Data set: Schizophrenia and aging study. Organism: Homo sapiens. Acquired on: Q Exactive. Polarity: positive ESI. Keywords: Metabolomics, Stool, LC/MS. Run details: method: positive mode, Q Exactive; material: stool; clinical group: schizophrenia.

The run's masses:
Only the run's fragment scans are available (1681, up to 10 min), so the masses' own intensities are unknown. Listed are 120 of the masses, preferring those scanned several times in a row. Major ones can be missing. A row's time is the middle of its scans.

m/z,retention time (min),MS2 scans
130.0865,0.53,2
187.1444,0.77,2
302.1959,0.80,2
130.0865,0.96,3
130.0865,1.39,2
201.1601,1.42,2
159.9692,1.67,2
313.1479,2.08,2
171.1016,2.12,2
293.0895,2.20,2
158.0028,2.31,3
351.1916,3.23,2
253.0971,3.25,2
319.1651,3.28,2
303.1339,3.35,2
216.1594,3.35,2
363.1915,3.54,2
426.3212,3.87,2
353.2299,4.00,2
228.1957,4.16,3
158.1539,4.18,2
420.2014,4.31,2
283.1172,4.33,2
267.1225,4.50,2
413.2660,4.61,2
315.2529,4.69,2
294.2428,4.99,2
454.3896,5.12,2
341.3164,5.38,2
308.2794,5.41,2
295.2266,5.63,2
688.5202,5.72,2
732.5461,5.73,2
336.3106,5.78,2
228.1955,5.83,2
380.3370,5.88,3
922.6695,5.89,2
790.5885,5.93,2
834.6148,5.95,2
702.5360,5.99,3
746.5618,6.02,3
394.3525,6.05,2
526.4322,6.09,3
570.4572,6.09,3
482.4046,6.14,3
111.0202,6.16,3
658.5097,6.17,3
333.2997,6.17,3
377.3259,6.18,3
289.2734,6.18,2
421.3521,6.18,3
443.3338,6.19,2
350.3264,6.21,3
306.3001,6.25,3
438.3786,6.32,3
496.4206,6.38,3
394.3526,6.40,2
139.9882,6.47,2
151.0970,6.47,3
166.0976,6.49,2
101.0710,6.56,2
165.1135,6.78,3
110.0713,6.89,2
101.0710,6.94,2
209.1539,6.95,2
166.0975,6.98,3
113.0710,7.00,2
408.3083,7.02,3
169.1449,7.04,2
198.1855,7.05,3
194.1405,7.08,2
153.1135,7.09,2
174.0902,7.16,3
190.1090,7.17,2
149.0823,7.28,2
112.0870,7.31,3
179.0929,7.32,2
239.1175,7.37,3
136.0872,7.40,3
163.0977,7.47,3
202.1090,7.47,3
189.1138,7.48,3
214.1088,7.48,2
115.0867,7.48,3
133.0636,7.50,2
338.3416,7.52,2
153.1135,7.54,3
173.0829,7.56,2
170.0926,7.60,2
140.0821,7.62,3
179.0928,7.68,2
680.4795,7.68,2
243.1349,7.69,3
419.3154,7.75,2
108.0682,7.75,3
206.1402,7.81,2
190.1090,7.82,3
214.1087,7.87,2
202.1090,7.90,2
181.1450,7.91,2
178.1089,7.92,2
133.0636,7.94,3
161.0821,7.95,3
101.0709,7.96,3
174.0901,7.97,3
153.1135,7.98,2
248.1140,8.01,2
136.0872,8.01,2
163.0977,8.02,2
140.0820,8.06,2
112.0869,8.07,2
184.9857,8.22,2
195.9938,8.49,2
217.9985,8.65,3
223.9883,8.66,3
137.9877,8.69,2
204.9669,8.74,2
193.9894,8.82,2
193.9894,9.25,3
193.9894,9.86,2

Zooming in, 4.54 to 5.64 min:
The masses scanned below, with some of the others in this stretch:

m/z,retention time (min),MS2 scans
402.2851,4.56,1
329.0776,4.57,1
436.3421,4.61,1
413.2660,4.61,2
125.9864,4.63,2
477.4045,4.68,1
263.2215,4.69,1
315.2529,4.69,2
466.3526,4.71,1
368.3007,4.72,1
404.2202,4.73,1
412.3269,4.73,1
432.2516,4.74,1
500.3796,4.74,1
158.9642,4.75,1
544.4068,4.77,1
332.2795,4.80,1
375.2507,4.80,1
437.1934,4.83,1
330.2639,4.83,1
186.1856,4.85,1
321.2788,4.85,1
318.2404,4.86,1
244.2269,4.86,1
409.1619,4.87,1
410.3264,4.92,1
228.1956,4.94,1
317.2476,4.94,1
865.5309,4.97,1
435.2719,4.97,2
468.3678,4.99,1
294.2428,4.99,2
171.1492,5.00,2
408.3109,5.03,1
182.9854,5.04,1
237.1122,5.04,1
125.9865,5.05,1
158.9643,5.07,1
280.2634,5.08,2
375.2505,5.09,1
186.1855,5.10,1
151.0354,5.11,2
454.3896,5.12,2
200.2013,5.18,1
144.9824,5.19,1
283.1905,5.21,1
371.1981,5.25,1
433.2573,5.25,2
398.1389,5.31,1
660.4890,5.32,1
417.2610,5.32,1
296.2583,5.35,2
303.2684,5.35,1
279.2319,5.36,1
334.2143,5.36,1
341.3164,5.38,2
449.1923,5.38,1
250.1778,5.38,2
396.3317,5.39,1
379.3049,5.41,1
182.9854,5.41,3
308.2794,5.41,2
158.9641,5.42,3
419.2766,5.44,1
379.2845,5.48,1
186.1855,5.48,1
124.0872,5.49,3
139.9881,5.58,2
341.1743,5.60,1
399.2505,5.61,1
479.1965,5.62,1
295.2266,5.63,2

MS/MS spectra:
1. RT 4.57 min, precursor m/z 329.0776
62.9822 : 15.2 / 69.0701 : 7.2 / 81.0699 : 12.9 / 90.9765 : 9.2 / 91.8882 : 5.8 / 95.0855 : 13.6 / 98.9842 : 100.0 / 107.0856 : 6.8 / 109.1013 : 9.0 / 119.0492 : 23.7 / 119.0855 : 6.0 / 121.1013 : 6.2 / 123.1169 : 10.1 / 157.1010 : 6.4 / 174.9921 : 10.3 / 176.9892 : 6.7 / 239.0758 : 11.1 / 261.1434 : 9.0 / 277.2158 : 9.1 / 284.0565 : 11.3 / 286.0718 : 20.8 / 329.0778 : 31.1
Mass differences fit HNCO to 286.0718, CH3NO to 284.0565. Small ions: 157.1010 C12H13+, 123.1169 C9H15+, 121.1013 C9H13+, 119.0855 C9H11+, 109.1013 C8H13+, 107.0856 C8H11+, 95.0855 C7H11+, 81.0699 C6H9+, 69.0701 C5H9+.

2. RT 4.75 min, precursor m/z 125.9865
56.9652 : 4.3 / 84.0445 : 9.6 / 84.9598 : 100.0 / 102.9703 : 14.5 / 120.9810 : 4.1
Reads as calcium adduct ion (CaC3H4NO2+). (p = 0.65)

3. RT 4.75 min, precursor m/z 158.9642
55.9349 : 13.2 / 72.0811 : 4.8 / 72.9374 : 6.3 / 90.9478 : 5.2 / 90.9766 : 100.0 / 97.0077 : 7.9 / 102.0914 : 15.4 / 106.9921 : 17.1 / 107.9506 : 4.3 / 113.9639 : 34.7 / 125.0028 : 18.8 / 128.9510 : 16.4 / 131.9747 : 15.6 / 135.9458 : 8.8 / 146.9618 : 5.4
Likely salt cluster ion. This scan alone may not settle the call. (p = 0.77)

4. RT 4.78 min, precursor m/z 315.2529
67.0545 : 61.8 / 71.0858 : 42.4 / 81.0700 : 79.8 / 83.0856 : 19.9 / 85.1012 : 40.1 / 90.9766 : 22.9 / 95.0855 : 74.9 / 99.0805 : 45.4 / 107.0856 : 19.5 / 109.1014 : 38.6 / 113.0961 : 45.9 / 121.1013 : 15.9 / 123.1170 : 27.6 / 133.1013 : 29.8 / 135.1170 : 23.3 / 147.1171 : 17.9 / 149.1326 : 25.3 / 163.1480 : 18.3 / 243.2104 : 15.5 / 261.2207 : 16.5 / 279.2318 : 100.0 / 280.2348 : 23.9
C18H35O4+; most likely C18H34O4 as [M+H]+. No structure assigned. (p = 0.92). Class: Fatty Acyls.
Assigned peaks:
279.2318 C18H31O2+ (loss of 2 H2O)
261.2207 C18H29O+ (loss of 3 H2O)
243.2104 C18H27+
163.1480 C12H19+
149.1326 C11H17+
147.1171 C11H15+
135.1170 C10H15+
133.1013 C10H13+
123.1170 C9H15+ (loss of C9H20O4)
121.1013 C9H13+
113.0961 C7H13O+
109.1014 C8H13+
107.0856 C8H11+
99.0805 C6H11O+
95.0855 C7H11+
85.1012 C6H13+
83.0856 C6H11+
81.0700 C6H9+
71.0858 C5H11+
67.0545 C5H7+

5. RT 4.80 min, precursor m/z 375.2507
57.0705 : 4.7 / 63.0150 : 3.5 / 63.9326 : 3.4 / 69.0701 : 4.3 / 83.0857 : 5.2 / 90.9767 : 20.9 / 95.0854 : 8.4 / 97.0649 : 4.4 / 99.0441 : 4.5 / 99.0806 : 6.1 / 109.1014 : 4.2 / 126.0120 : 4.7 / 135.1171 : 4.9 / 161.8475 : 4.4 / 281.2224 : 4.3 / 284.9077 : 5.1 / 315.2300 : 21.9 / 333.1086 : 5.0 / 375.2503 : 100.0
C21H36NaO4+; most likely C21H36O4 as [M+Na]+. No structure assigned. This scan alone may not settle the call. (p = 0.92).
Assigned peaks:
375.2503 C21H36NaO4+ precursor
315.2300 C19H32NaO2+ (loss of C2H4O2)
135.1171 C10H15+
109.1014 C8H13+
99.0806 C6H11O+
99.0441 C5H7O2+
97.0649 C6H9O+
95.0854 C7H11+
83.0857 C6H11+
69.0701 C5H9+
57.0705 C4H9+

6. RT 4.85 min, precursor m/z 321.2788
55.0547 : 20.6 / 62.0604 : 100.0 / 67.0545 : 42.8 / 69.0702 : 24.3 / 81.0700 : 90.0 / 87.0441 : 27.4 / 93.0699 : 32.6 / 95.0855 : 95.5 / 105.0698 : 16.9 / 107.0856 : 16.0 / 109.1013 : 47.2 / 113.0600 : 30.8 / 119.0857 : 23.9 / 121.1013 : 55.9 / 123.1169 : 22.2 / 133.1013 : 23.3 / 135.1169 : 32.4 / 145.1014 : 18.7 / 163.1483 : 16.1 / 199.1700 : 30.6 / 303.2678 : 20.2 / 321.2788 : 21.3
Ion formula C21H37O2+; adduct and structure open. (p = 1.00).
Assigned peaks:
321.2788 C21H37O2+ precursor
303.2678 C21H35O+ (loss of H2O)
199.1700 C12H23O2+ (loss of C9H14)
163.1483 C12H19+ (loss of C9H18O2)
145.1014 C11H13+
135.1169 C10H15+ (loss of C11H22O2)
133.1013 C10H13+ (loss of C11H24O2)
123.1169 C9H15+ (loss of C12H22O2)
121.1013 C9H13+
119.0857 C9H11+
113.0600 C6H9O2+
109.1013 C8H13+
107.0856 C8H11+
105.0698 C8H9+
95.0855 C7H11+
93.0699 C7H9+
87.0441 C4H7O2+
81.0700 C6H9+
69.0702 C5H9+
67.0545 C5H7+
55.0547 C4H7+

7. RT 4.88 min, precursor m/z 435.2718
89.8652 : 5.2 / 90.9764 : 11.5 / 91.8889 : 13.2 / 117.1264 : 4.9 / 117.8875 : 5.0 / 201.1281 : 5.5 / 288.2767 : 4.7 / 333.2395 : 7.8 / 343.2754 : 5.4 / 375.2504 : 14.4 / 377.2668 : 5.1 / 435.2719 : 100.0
Tentative composition C23H40NaO6+. This scan alone may not settle the call.

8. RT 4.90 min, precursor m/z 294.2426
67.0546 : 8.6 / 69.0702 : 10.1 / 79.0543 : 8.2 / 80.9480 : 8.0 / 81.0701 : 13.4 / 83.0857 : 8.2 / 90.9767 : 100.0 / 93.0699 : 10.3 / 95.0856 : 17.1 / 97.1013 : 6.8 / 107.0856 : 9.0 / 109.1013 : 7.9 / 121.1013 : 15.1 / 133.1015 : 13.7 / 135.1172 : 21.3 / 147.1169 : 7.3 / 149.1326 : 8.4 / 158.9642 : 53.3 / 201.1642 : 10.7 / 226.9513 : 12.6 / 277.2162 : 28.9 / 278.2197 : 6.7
Tentative composition C18H32NO2+. Much of the strong signal is not assigned to this ion.

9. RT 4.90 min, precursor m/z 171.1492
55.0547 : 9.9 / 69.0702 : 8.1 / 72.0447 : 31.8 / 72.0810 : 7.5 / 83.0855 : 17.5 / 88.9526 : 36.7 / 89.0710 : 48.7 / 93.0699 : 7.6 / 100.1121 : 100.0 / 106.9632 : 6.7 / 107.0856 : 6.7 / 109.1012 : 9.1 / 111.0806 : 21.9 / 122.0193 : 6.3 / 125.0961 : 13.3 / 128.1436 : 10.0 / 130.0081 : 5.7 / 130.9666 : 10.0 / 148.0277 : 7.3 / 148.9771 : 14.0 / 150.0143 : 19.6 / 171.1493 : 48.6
C9H19N2O+; most likely C9H18N2O as [M+H]+. No structure assigned. (p = 0.88).
Assigned peaks:
171.1493 C9H19N2O+ precursor
128.1436 C8H18N+ (loss of HNCO)
125.0961 C8H13O+ (loss of CH6N2)
111.0806 C7H11O+ (loss of C2H8N2)
109.1012 C8H13+ (loss of CH6N2O)
107.0856 C8H11+
100.1121 C6H14N+ (loss of C3H5NO)
93.0699 C7H9+
89.0710 C3H9N2O+ (loss of C6H10)
83.0855 C6H11+ (loss of C3H8N2O)
72.0810 C4H10N+ (loss of C5H9NO)
72.0447 C3H6NO+ (loss of C6H13N)
69.0702 C5H9+ (loss of C4H10N2O)
55.0547 C4H7+ (loss of C5H12N2O)
Structure candidates for C9H18N2O [M+H]+, most likely first:
3-amino-N-cyclohexylpropanamide, NCCC(=O)NC1CCCCC1 4%
1-Cyclohexyl-3-ethylurea, CCNC(=O)NC1CCCCC1 4%
2-amino-N-cyclohexylpropanamide, CC(N)C(=O)NC1CCCCC1 3%
none of these 89%

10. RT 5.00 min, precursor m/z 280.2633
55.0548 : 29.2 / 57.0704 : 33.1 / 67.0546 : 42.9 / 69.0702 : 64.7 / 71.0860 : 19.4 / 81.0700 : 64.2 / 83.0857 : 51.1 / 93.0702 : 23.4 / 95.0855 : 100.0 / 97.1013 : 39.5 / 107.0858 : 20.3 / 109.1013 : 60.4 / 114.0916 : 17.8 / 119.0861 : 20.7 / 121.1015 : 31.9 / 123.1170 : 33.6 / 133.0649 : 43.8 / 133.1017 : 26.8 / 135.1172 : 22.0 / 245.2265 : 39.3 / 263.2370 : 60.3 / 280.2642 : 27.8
Ion formula C18H34NO+; adduct and structure open. (p = 1.00). Class: Fatty Acyls.
Assigned peaks:
280.2642 C18H34NO+ precursor
263.2370 C18H31O+ (loss of NH3)
245.2265 C18H29+ (loss of H2O + NH3)
135.1172 C10H15+ (loss of C8H19NO)
133.1017 C10H13+
123.1170 C9H15+ (loss of C9H19NO)
121.1015 C9H13+ (loss of C9H21NO)
119.0861 C9H11+
114.0916 C6H12NO+ (loss of C12H22)
109.1013 C8H13+ (loss of C10H21NO)
107.0858 C8H11+ (loss of C10H23NO)
97.1013 C7H13+ (loss of C11H21NO)
95.0855 C7H11+ (loss of C11H23NO)
93.0702 C7H9+ (loss of C11H25NO)
83.0857 C6H11+ (loss of C12H23NO)
81.0700 C6H9+ (loss of C12H25NO)
71.0860 C5H11+
69.0702 C5H9+
67.0546 C5H7+
57.0704 C4H9+
55.0548 C4H7+

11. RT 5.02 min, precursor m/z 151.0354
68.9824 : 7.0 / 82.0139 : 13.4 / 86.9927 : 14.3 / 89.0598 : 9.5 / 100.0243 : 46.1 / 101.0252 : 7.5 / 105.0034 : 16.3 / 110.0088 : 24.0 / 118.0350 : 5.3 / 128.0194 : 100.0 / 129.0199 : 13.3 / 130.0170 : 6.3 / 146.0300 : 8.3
Reads as magnesium adduct ion (MgC5H7N2O2+). (p = 0.79)

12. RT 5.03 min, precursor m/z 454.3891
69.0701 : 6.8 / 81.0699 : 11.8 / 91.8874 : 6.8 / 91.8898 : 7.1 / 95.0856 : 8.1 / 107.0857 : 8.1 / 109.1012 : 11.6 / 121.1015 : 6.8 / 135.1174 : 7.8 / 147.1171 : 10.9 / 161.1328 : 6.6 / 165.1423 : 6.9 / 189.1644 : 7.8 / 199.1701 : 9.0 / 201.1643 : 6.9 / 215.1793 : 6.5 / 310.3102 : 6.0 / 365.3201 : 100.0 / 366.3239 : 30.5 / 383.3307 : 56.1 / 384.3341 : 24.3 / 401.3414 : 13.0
C27H52NO4+; most likely C27H48O4 as [M+NH4]+. No structure assigned. (p = 0.94). Class: Steroids and steroid derivatives.
Assigned peaks:
401.3414 C27H45O2+ (loss of 2 H2O + NH3)
383.3307 C27H43O+
365.3201 C27H41+
310.3102 C20H40NO+ (loss of C7H12O3)
215.1793 C16H23+
201.1643 C15H21+
199.1701 C12H23O2+
189.1644 C14H21+
161.1328 C12H17+
147.1171 C11H15+
135.1174 C10H15+
121.1015 C9H13+
109.1012 C8H13+
107.0857 C8H11+
95.0856 C7H11+
81.0699 C6H9+
69.0701 C5H9+
Structure candidates for C27H48O4 [M+NH4]+, most likely first:
Cholestane-3,7,12,25-tetrol, CC(CCCC(C)(C)O)C1CCC2C3C(O)CC4CC(O)CCC4(C)C3CC(O)C12C 11%
5beta-cholestane-3alpha,7alpha,12alpha,26-tetrol, CC(CO)CCCC(C)C1CCC2C3C(O)CC4CC(O)CCC4(C)C3CC(O)C12C 8%
5beta-cholestane-3alpha,7alpha,12alpha,24-tetrol, CC(C)C(O)CCC(C)C1CCC2C3C(O)CC4CC(O)CCC4(C)C3CC(O)C12C 5%
5beta-Cholestane-3alpha,7alpha,12alpha,23-tetrol, CC(C)CC(O)CC(C)C1CCC2C3C(O)CC4CC(O)CCC4(C)C3CC(O)C12C 3%
none of these 73%

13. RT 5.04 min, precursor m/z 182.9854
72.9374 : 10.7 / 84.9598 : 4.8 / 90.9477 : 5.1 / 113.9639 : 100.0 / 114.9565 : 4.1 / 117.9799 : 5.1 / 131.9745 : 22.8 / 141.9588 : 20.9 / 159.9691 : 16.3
Likely inorganic or metal-containing ion. (p = 0.80)

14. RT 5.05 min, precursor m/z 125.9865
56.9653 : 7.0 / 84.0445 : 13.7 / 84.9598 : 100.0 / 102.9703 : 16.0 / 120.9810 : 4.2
Reads as calcium adduct ion (CaC3H4NO2+). (p = 0.65)

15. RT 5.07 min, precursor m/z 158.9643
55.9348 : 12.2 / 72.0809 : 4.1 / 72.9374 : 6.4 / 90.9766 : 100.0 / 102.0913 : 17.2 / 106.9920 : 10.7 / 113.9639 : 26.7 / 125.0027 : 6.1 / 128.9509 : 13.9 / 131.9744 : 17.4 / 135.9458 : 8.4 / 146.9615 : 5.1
Likely salt cluster ion. This scan alone may not settle the call. (p = 0.78)

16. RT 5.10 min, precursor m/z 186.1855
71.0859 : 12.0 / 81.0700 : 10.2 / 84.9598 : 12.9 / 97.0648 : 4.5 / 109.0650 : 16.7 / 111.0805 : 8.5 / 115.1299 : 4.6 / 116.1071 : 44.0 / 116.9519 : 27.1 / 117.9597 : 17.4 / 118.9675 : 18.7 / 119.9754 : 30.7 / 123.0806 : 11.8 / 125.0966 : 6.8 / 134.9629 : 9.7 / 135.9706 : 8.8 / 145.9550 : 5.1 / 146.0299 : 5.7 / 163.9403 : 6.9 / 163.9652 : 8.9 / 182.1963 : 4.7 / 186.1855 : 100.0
C11H24NO+; most likely C11H23NO as [M+H]+. No structure assigned.

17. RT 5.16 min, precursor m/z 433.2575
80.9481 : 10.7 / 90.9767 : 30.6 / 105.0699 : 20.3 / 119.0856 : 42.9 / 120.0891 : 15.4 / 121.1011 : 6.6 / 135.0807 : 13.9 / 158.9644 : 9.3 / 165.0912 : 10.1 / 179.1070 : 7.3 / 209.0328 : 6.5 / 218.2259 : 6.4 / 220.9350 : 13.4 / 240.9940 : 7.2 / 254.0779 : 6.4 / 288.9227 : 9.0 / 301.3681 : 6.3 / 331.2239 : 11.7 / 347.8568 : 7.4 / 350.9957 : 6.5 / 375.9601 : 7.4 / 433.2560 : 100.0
Small ions: 165.0912 C10H13O2+, 135.0807 C9H11O+, 121.1011 C9H13+, 119.0856 C9H11+, 105.0699 C8H9+.

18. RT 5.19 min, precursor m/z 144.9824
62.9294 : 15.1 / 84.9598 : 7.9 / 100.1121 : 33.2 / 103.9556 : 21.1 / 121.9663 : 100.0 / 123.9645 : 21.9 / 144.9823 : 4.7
Likely inorganic or metal-containing ion. (p = 0.80)

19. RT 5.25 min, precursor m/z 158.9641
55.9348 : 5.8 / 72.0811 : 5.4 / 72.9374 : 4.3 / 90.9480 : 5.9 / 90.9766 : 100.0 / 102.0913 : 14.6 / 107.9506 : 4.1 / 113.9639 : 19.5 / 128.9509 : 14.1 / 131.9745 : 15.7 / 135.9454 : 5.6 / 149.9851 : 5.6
Likely salt cluster ion. (p = 0.80)

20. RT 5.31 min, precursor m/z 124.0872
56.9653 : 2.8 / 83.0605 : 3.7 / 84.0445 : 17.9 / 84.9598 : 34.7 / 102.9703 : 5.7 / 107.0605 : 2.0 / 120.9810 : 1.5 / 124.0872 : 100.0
Tentative composition C6H10N3+. This spectrum alone may not be enough to confirm it.

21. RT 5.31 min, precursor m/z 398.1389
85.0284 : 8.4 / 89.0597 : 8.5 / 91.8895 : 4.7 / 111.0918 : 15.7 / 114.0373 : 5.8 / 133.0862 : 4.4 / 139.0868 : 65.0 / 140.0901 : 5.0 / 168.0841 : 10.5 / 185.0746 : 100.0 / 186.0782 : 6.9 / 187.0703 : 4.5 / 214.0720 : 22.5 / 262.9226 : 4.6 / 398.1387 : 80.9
Small ions: 139.0868 C7H11N2O+, 111.0918 C6H11N2+, 89.0597 C4H9O2+, 85.0284 C4H5O2+.

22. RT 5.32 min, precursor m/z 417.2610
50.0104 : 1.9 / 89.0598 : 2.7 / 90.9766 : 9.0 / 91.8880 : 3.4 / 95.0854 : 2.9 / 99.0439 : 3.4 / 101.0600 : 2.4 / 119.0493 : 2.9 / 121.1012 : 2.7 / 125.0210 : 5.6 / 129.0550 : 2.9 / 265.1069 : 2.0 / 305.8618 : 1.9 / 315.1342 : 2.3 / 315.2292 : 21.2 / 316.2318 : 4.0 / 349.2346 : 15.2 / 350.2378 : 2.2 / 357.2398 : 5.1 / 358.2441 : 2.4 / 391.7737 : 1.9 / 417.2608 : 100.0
Ion formula C20H42KO6+; adduct and structure open. This ion alone may not settle the call.

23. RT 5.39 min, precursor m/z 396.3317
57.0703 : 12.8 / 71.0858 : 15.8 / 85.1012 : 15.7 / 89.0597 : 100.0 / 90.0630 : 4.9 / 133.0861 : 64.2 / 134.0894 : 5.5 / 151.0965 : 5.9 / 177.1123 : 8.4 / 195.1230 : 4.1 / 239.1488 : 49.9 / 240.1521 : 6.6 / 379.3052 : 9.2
Tentatively 2-[2-[2-[2-(2-decoxyethoxy)ethoxy]ethoxy]ethoxy]ethanol, CCCCCCCCCCOCCOCCOCCOCCOCCO or a related isomer (C20H42O6, [M+NH4]+). (p = 0.56). Class: Organooxygen compounds.
Assigned peaks:
379.3052 C20H43O6+ (loss of NH3)
239.1488 C10H23O6+ (loss of C10H23N)
195.1230 C8H19O5+
177.1123 C8H17O4+
151.0965 C6H15O4+
133.0861 C6H13O3+
89.0597 C4H9O2+
85.1012 C6H13+
71.0858 C5H11+
57.0703 C4H9+

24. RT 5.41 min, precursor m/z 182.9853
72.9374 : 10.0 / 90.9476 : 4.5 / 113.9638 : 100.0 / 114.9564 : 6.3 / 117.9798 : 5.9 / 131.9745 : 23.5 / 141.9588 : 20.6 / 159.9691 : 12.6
Likely inorganic or metal-containing ion. (p = 0.80)

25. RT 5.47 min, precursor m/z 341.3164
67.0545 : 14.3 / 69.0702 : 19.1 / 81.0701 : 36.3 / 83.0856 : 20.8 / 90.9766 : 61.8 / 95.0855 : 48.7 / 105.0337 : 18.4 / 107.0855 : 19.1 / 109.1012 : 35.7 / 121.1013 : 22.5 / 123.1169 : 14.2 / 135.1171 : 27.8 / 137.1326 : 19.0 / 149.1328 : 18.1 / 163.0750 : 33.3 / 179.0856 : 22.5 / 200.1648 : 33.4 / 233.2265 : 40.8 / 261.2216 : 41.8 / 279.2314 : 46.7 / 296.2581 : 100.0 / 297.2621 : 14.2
Tentative composition C20H41N2O2+. This scan alone may not settle the call. (p = 0.70).
Assigned peaks:
296.2581 C18H34NO2+ (loss of C2H7N)
233.2265 C17H29+
200.1648 C11H22NO2+ (loss of C9H19N)
149.1328 C11H17+
137.1326 C10H17+
135.1171 C10H15+
123.1169 C9H15+
121.1013 C9H13+
109.1012 C8H13+
107.0855 C8H11+
105.0337 C7H5O+
95.0855 C7H11+
83.0856 C6H11+
81.0701 C6H9+
69.0702 C5H9+
67.0545 C5H7+
Structure candidates for C20H40N2O2 [M+H]+, most likely first:
CC(C)CCC(CC(=O)NCCCN(C)C)C1CCOC(C)(C)C1 27%
CC(C)CCC1(CC(=O)NCCCN(C)C)CCOC(C(C)C)C1 3%
none of these 70%

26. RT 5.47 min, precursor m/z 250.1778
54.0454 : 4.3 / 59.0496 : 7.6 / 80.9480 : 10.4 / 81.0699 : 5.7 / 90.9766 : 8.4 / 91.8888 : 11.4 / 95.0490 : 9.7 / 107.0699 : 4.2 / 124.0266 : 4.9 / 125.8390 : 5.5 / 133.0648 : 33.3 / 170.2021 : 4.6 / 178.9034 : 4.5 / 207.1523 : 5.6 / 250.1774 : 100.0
Ion formula C13H25NNaO2+; adduct and structure open. This ion alone may not settle the call.

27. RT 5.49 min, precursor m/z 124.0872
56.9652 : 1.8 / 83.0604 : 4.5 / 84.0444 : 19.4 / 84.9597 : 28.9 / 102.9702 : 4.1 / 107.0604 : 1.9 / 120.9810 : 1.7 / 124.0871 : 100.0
Tentative composition C6H10N3+. This spectrum alone may not be enough to confirm it.

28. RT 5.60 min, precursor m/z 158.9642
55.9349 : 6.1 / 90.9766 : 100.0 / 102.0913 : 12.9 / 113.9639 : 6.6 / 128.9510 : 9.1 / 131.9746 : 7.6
Likely salt cluster ion. (p = 0.80)

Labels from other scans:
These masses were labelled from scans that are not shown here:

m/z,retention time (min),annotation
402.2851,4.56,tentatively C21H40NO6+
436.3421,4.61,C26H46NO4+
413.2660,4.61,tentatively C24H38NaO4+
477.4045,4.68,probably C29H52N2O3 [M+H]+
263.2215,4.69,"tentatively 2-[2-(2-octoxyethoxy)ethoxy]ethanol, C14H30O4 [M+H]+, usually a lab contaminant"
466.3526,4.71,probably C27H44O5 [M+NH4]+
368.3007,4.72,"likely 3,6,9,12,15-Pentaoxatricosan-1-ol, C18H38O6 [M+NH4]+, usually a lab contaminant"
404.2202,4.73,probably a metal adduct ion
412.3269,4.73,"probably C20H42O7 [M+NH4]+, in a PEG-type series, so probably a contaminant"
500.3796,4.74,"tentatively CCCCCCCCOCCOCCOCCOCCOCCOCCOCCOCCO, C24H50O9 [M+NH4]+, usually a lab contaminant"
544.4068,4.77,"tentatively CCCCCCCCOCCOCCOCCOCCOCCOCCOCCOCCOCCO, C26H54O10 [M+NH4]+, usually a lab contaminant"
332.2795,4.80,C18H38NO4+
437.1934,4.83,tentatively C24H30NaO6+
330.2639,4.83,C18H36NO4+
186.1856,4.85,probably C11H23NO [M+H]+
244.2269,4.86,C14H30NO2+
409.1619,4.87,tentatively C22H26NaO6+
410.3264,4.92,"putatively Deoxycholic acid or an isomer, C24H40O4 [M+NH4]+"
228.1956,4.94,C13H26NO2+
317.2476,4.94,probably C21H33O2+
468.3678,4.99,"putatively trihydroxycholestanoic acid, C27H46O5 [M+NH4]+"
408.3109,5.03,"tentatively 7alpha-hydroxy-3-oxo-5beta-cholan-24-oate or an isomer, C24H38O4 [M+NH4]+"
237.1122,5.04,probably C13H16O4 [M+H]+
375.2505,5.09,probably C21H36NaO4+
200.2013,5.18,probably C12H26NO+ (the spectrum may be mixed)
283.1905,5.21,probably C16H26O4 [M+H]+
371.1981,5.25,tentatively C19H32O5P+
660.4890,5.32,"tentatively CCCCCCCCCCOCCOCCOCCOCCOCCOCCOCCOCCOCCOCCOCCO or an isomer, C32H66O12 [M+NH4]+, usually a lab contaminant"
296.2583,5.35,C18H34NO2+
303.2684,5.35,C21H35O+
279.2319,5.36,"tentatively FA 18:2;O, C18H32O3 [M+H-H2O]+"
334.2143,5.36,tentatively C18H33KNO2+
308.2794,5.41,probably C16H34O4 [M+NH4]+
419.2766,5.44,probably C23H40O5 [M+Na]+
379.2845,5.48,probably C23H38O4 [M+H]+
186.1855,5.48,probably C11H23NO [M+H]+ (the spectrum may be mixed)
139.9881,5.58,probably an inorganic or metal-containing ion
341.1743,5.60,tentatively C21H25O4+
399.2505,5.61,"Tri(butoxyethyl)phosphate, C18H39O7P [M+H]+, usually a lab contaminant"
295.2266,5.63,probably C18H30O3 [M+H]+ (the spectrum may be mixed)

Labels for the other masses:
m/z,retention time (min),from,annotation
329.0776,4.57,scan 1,not assigned
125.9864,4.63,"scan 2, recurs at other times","probably a calcium adduct ion (perhaps background, or a peak's tail)"
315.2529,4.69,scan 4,probably C18H34O4 [M+H]+
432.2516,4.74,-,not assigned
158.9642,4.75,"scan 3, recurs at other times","probably a salt cluster ion (perhaps background, or a peak's tail)"
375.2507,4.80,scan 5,probably C21H36O4 [M+Na]+
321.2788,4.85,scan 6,C21H37O2+
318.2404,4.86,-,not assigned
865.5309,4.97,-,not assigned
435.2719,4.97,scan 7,tentatively C23H40NaO6+
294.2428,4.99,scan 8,tentatively C18H32NO2+ (the spectrum may be mixed)
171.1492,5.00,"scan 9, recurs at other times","probably C9H18N2O [M+H]+ (perhaps background, or a peak's tail)"
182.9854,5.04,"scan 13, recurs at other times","probably an inorganic or metal-containing ion (perhaps background, or a peak's tail)"
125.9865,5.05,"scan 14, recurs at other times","probably a calcium adduct ion (perhaps background, or a peak's tail)"
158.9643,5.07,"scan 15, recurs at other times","probably a salt cluster ion (perhaps background, or a peak's tail)"
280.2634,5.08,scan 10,C18H34NO+
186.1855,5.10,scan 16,probably C11H23NO [M+H]+
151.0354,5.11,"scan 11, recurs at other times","probably a magnesium adduct ion (perhaps background, or a peak's tail)"
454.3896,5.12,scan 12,probably C27H48O4 [M+NH4]+
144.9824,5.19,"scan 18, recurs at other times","probably an inorganic or metal-containing ion (perhaps background, or a peak's tail)"
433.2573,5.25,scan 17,not assigned
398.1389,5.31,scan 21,not assigned
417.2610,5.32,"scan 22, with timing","probably [M+K]+ of the molecule that gives 396.3317 (C20H42O6), usually a lab contaminant"
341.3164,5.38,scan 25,tentatively C20H41N2O2+
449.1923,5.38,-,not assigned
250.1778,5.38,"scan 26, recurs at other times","probably C13H25NNaO2+ (perhaps background, or a peak's tail)"
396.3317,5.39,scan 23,"tentatively 2-[2-[2-[2-(2-decoxyethoxy)ethoxy]ethoxy]ethoxy]ethanol or an isomer, C20H42O6 [M+NH4]+, usually a lab contaminant"
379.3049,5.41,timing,"probably [M+H]+ of the molecule that gives 396.3317 (C20H42O6), usually a lab contaminant"
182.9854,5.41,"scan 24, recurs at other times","probably an inorganic or metal-containing ion (perhaps background, or a peak's tail)"
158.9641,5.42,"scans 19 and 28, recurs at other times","probably a salt cluster ion (perhaps background, or a peak's tail)"
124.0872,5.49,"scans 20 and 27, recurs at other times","tentatively C6H10N3+ (perhaps background, or a peak's tail)"
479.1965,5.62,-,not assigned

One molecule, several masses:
- At 5.39 min, 3 masses probably come from one molecule, tentatively 2-[2-[2-[2-(2-decoxyethoxy)ethoxy]ethoxy]ethoxy]ethanol or an isomer (C20H42O6), usually a lab contaminant: 396.3317 [M+NH4]+, 379.3049 [M+H]+ and 417.2610 [M+K]+.